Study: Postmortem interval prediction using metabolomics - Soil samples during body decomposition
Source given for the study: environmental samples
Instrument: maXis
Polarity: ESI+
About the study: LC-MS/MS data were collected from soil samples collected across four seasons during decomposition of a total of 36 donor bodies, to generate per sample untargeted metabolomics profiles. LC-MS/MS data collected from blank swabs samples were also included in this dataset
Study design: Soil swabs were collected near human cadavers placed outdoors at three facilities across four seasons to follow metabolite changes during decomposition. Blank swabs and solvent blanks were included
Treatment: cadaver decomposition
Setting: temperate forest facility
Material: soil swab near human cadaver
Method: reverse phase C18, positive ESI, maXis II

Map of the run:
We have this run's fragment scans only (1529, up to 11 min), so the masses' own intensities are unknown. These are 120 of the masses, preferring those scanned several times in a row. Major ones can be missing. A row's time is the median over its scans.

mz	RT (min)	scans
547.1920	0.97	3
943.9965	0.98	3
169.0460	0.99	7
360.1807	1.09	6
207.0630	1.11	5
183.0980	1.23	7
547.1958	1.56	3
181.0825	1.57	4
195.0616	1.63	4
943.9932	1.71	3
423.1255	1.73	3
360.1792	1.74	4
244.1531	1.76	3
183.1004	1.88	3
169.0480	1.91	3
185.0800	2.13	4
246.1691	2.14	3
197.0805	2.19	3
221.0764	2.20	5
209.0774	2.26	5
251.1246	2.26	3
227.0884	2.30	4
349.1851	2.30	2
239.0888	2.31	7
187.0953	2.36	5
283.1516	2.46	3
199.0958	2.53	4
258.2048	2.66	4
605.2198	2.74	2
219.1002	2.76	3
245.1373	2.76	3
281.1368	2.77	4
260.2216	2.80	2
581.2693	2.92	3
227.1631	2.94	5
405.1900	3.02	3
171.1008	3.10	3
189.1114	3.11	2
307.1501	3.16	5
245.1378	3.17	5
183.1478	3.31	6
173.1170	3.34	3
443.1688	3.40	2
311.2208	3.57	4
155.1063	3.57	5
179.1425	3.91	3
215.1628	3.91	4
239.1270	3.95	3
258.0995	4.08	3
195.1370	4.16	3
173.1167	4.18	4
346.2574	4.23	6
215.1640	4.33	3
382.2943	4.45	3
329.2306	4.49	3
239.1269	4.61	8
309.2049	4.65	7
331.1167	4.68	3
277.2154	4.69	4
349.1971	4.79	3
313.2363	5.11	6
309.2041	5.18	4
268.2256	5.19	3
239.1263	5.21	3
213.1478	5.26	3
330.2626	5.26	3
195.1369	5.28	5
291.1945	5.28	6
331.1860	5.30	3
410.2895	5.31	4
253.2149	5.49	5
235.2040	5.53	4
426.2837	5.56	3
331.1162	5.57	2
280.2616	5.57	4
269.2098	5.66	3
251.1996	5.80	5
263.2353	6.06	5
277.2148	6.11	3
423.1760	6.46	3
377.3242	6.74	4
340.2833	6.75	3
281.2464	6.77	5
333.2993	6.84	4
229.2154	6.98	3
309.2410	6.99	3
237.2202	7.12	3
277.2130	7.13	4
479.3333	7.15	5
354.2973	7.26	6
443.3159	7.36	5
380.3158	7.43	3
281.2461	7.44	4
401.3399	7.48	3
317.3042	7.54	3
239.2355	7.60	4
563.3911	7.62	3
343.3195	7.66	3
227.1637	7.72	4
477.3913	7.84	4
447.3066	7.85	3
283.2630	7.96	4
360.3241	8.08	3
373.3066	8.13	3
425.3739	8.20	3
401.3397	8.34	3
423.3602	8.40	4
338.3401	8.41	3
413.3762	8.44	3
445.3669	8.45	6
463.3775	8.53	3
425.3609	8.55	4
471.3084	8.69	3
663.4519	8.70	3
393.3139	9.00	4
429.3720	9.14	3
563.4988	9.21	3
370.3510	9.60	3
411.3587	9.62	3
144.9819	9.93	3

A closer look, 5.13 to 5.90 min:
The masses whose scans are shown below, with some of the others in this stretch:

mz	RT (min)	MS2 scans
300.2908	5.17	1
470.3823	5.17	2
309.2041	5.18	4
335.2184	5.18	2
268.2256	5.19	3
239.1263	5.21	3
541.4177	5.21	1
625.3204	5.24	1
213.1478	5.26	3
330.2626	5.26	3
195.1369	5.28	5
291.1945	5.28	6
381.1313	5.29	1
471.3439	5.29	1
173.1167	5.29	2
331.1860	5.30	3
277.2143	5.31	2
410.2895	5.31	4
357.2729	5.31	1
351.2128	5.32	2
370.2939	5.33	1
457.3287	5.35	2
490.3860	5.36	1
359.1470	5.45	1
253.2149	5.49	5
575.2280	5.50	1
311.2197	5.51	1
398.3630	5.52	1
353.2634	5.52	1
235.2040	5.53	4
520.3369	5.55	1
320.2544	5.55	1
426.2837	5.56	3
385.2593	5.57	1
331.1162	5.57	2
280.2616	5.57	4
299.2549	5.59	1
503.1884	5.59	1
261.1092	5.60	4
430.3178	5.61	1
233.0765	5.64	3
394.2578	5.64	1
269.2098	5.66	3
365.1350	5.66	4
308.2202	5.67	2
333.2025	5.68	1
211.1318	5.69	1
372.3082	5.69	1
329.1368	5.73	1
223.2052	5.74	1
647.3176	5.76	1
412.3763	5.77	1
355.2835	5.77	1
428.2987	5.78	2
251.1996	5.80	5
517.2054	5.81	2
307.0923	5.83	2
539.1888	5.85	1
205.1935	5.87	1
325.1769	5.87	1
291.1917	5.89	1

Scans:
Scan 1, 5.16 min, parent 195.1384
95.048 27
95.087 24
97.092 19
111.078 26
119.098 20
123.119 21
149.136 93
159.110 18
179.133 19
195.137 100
Ion formula probably C12H19O2+.

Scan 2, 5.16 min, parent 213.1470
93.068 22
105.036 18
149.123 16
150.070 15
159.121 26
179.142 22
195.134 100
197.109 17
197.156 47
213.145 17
The ion is C12H21O3+. A better scan would help confirm this. Much of the strong signal is not assigned to this ion.

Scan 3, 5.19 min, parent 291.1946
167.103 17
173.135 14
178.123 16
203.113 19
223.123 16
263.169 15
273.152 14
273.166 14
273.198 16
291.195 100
Ion formula probably C18H27O3+. A better scan would help confirm this. Much of the strong signal is not assigned to this ion.

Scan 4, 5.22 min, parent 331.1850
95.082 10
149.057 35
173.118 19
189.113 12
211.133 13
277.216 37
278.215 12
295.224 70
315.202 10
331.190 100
Ion formula probably C18H28NaO4+. This ion alone may not settle the call.

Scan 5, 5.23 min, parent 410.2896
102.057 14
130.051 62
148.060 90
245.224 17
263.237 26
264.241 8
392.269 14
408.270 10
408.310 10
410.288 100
Likely formula C23H39NO5 ([M+H]+, ion C23H40NO5+). Class: Carboxylic acids and derivatives.
Peak assignments:
m/z 410.288 C23H40NO5+ precursor
m/z 263.237 C18H31O+
m/z 245.224 C18H29+
m/z 148.060 C5H10NO4+
m/z 130.051 C5H8NO3+

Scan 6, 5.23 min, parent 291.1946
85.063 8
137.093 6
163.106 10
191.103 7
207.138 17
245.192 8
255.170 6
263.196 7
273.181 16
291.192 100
Ion formula probably C18H27O3+.

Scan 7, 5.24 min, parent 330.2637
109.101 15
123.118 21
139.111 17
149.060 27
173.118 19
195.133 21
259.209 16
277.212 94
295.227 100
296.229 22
Ion formula probably C18H36NO4+.
Peak assignments:
m/z 295.227 C18H31O3+ loss of H2O + NH3
m/z 173.118 C9H17O3+
m/z 149.060 C9H9O2+
m/z 139.111 C9H15O+
m/z 123.118 C9H15+
m/z 109.101 C8H13+

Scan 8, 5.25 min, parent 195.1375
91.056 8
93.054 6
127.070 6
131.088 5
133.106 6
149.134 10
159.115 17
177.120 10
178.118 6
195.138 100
Ion formula probably C12H19O2+.

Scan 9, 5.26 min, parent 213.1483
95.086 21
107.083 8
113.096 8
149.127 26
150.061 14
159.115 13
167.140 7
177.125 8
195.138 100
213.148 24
Likely formula C12H20O3 ([M+H]+, ion C12H21O3+).
Peak assignments:
m/z 213.148 C12H21O3+ precursor
m/z 195.138 C12H19O2+ loss of H2O
m/z 113.096 C7H13O+
m/z 95.086 C7H11+

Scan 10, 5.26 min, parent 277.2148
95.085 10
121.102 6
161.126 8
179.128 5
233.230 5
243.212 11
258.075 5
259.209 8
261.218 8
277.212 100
Low-mass fragments fit 121.102 C9H13+.

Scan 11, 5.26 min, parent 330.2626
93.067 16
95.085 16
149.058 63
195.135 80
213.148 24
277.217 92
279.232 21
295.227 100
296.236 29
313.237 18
Ion formula probably C18H36NO4+.
Peak assignments:
m/z 313.237 C18H33O4+ loss of NH3
m/z 295.227 C18H31O3+ loss of H2O + NH3
m/z 277.217 C18H29O2+ loss of 2 H2O + NH3
m/z 213.148 C12H21O3+
m/z 149.058 C9H9O2+
m/z 95.085 C7H11+

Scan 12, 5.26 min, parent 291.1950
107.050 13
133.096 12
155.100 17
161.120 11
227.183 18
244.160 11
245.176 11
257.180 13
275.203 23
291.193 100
Ion formula probably C18H27O3+.

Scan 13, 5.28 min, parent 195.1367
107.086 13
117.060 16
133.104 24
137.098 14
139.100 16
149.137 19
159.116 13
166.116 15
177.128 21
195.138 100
Likely formula C12H18O2 ([M+H]+, ion C12H19O2+).

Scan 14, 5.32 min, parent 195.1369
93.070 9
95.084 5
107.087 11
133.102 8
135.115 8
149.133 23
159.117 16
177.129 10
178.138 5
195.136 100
The ion is C12H19O2+.
Peak assignments:
m/z 195.136 C12H19O2+ precursor
m/z 177.129 C12H17O+ loss of H2O
m/z 159.117 C12H15+ loss of 2 H2O
m/z 149.133 C11H17+ loss of CH2O2
m/z 133.102 C10H13+ loss of C2H6O2
m/z 95.084 C7H11+
m/z 93.070 C7H9+

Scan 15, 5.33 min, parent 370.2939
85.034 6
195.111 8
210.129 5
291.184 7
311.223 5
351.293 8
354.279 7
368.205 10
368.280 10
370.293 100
Ion formula probably C21H40NO4+. A better scan would help confirm this.

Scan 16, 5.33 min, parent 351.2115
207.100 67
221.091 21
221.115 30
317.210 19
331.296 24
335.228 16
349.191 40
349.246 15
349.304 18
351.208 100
No annotation.

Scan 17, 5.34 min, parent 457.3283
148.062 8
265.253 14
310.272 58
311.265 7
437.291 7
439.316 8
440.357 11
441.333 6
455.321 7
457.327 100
Precursor loses H2O to 439.316.

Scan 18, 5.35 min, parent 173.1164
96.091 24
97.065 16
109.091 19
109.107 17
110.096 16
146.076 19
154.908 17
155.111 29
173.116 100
The ion is C9H17O3+. A better scan would help confirm this.

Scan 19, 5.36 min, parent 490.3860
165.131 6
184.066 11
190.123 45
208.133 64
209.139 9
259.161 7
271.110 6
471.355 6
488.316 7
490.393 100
Ion formula probably C30H52NO4+.
Peak assignments:
m/z 490.393 C30H52NO4+ precursor
m/z 208.133 C12H18NO2+
m/z 190.123 C12H16NO+

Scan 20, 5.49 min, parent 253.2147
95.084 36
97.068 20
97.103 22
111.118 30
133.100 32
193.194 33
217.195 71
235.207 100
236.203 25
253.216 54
The ion is C16H29O2+.
Peak assignments:
m/z 253.216 C16H29O2+ precursor
m/z 235.207 C16H27O+ loss of H2O
m/z 217.195 C16H25+ loss of 2 H2O
m/z 193.194 C14H25+ loss of C2H4O2
m/z 133.100 C10H13+
m/z 111.118 C8H15+
m/z 95.084 C7H11+

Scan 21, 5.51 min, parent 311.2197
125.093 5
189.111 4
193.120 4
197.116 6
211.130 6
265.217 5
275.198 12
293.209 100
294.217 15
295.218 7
The ion is C18H31O4+.
Peak assignments:
m/z 293.209 C18H29O3+ loss of H2O
m/z 275.198 C18H27O2+ loss of 2 H2O
m/z 265.217 C17H29O2+ loss of CH2O2
m/z 197.116 C11H17O3+

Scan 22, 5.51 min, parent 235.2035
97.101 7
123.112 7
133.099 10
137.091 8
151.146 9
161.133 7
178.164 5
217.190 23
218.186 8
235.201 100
Low-mass fragments fit 97.101 C7H13+.

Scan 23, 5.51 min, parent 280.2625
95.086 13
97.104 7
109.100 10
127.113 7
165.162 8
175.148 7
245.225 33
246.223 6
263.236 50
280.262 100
A weak lead: FA 18:2 amide, C18H33NO, [M+H]+.
Peak assignments:
m/z 280.262 C18H34NO+ precursor
m/z 263.236 C18H31O+ loss of NH3
m/z 246.223 C17H28N+
m/z 245.225 C18H29+ loss of H2O + NH3
m/z 165.162 C12H21+
m/z 127.113 C8H15O+
m/z 109.100 C8H13+
m/z 95.086 C7H11+

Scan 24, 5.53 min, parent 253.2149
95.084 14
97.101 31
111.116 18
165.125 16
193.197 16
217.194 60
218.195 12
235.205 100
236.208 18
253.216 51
The ion is C16H29O2+.
Peak assignments:
m/z 253.216 C16H29O2+ precursor
m/z 235.205 C16H27O+ loss of H2O
m/z 217.194 C16H25+ loss of 2 H2O
m/z 193.197 C14H25+ loss of C2H4O2
m/z 111.116 C8H15+
m/z 97.101 C7H13+
m/z 95.084 C7H11+

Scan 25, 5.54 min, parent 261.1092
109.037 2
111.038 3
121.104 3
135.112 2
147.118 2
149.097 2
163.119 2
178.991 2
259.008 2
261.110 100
Ion formula probably C13H18NaO4+. This ion alone may not settle the call.

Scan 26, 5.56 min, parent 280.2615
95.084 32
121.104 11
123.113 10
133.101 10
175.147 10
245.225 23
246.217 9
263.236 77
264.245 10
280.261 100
Ion formula probably C18H34NO+.
Peak assignments:
m/z 280.261 C18H34NO+ precursor
m/z 263.236 C18H31O+ loss of NH3
m/z 245.225 C18H29+ loss of H2O + NH3
m/z 133.101 C10H13+
m/z 95.084 C7H11+

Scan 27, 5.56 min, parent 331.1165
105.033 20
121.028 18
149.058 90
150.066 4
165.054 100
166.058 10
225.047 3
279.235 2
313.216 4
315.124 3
Likely formula C18H18O6 ([M+H]+, ion C18H19O6+).
Possible structures for C18H18O6 [M+H]+ (probability):
O=C(OCCOCCOC(=O)c1ccc(O)cc1)c1ccccc1 (in silico) 0.15
O=C(OCCOCCOC(=O)c1ccccc1O)c1ccccc1 (in silico) 0.03
other 0.82
Peak assignments:
m/z 165.054 C9H9O3+
m/z 149.058 C9H9O2+
m/z 121.028 C7H5O2+
m/z 105.033 C7H5O+

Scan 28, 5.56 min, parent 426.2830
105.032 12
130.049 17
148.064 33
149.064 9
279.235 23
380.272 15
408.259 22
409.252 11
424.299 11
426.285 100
Ion formula probably C23H40NO6+. A better scan would help confirm this.

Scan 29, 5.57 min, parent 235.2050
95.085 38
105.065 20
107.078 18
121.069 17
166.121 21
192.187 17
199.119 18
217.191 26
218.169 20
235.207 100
Ion formula probably C16H27O+. A better scan would help confirm this.

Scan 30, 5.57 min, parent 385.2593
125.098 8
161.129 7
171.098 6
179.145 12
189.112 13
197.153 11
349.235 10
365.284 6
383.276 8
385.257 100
Low-mass fragments fit 125.098 C8H13O+.

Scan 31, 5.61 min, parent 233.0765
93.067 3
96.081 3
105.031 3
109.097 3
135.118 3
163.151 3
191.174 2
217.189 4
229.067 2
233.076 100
Ion formula probably C11H14NaO4+. This ion alone may not settle the call.

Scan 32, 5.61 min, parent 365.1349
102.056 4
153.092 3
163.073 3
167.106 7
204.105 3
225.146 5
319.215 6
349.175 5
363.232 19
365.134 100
Ion formula probably C20H22NaO5+. This ion alone may not settle the call.

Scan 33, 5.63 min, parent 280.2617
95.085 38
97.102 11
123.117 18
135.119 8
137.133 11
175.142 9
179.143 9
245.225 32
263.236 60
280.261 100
The ion is C18H34NO+.
Peak assignments:
m/z 280.261 C18H34NO+ precursor
m/z 263.236 C18H31O+ loss of NH3
m/z 245.225 C18H29+ loss of H2O + NH3
m/z 179.143 C12H19O+
m/z 137.133 C10H17+
m/z 135.119 C10H15+
m/z 123.117 C9H15+
m/z 97.102 C7H13+
m/z 95.085 C7H11+

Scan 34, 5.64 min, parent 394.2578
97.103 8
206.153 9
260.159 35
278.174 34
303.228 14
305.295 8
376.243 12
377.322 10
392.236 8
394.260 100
Ion formula probably C22H36NO5+.
Peak assignments:
m/z 394.260 C22H36NO5+ precursor
m/z 303.228 C20H31O2+ loss of C2H5NO3
m/z 278.174 C16H24NO3+
m/z 206.153 C13H20NO+

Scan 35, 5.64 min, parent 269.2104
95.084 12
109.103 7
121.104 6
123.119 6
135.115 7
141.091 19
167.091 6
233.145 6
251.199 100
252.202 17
Likely formula C16H28O3 ([M+H]+, ion C16H29O3+).
Possible structures for C16H28O3 [M+H]+ (probability):
NP45, CC1(C)CCCC2(C)C1CCC(C)(O)C2CC(=O)O 0.19
other 0.81
Peak assignments:
m/z 251.199 C16H27O2+ loss of H2O
m/z 141.091 C8H13O2+
m/z 109.103 C8H13+
m/z 95.084 C7H11+

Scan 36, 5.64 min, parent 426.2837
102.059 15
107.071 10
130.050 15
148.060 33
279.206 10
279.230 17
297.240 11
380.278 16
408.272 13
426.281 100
Ion formula probably C23H40NO6+.
Peak assignments:
m/z 426.281 C23H40NO6+ precursor
m/z 408.272 C23H38NO5+ loss of H2O
m/z 380.278 C22H38NO4+ loss of CH2O2
m/z 297.240 C18H33O3+
m/z 279.230 C18H31O2+
m/z 148.060 C5H10NO4+
m/z 130.050 C5H8NO3+
m/z 107.071 C4H11O3+

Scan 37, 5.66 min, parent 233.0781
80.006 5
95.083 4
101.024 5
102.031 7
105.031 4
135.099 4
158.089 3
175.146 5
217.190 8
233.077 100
Ion formula probably C11H14NaO4+. A better scan would help confirm this.

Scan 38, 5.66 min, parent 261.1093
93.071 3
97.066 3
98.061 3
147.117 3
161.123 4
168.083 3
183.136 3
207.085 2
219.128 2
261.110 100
Ion formula probably C13H18NaO4+. This ion alone may not settle the call.

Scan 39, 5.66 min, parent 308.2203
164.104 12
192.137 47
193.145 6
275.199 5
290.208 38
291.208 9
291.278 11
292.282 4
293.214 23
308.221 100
Likely formula C18H29NO3 ([M+H]+, ion C18H30NO3+). A better scan would help confirm this.
Possible structures for C18H29NO3 [M+H]+ (probability):
CCCCCc1ccc(C(=O)CCCCCCCC(=O)O)[nH]1 (in silico) 0.16
other 0.84
Peak assignments:
m/z 308.221 C18H30NO3+ precursor
m/z 290.208 C18H28NO2+ loss of H2O
m/z 192.137 C12H18NO+

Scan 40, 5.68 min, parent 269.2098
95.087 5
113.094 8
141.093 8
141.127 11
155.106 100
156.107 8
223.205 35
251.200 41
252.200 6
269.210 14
The ion is C16H29O3+.
Peak assignments:
m/z 269.210 C16H29O3+ precursor
m/z 251.200 C16H27O2+ loss of H2O
m/z 223.205 C15H27O+ loss of CH2O2
m/z 155.106 C9H15O2+
m/z 141.127 C9H17O+
m/z 141.093 C8H13O2+
m/z 95.087 C7H11+

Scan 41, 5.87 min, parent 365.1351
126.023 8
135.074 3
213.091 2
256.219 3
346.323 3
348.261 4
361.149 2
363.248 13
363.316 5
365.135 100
Ion formula probably C20H22NaO5+. This ion alone may not settle the call.

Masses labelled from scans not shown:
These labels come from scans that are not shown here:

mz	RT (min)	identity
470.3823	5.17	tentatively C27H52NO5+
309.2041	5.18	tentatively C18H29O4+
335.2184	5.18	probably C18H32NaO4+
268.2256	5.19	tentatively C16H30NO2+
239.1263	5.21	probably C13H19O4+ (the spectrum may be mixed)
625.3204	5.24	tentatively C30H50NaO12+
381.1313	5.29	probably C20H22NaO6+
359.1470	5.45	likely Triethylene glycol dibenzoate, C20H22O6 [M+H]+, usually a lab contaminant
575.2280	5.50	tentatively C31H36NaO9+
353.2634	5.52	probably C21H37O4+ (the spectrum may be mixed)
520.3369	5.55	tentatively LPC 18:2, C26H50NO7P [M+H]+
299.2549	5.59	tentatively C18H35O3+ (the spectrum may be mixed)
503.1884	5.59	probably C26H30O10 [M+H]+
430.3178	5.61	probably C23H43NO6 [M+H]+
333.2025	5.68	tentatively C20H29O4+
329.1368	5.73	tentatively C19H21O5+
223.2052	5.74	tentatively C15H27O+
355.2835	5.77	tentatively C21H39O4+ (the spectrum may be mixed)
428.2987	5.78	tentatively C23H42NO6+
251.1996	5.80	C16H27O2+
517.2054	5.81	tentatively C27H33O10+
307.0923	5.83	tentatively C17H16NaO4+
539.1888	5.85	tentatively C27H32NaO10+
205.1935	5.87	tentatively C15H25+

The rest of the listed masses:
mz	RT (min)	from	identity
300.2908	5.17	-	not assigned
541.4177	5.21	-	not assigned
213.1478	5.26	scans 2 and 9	probably C12H20O3 [M+H]+
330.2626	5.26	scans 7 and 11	tentatively C18H36NO4+
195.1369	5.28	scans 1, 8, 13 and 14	probably C12H18O2 [M+H]+
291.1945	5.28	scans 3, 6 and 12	tentatively C18H27O3+ (the spectrum may be mixed)
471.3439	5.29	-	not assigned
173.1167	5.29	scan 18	probably C9H17O3+
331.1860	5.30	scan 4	tentatively C18H28NaO4+
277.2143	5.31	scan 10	not assigned
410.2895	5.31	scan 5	probably C23H39NO5 [M+H]+
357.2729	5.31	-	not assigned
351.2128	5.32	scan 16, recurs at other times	not assigned (perhaps background, or a peak's tail)
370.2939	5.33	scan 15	tentatively C21H40NO4+
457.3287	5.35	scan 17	not assigned
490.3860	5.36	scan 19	tentatively C30H52NO4+
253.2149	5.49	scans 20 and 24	C16H29O2+
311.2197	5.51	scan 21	C18H31O4+
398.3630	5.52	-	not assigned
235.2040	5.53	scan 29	tentatively C16H27O+
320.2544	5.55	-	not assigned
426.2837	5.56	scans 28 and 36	tentatively C23H40NO6+
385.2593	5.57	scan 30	not assigned
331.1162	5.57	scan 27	probably C18H18O6 [M+H]+
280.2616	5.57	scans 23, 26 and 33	tentatively FA 18:2 amide, C18H33NO [M+H]+
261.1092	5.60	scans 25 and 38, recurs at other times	tentatively C13H18NaO4+ (perhaps background, or a peak's tail)
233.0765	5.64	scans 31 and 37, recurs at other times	tentatively C11H14NaO4+ (perhaps background, or a peak's tail)
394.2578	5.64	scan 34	tentatively C22H36NO5+
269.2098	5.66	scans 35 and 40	probably C16H28O3 [M+H]+
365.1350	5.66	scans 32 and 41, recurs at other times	tentatively C20H22NaO5+ (perhaps background, or a peak's tail)
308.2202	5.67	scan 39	probably C18H29NO3 [M+H]+
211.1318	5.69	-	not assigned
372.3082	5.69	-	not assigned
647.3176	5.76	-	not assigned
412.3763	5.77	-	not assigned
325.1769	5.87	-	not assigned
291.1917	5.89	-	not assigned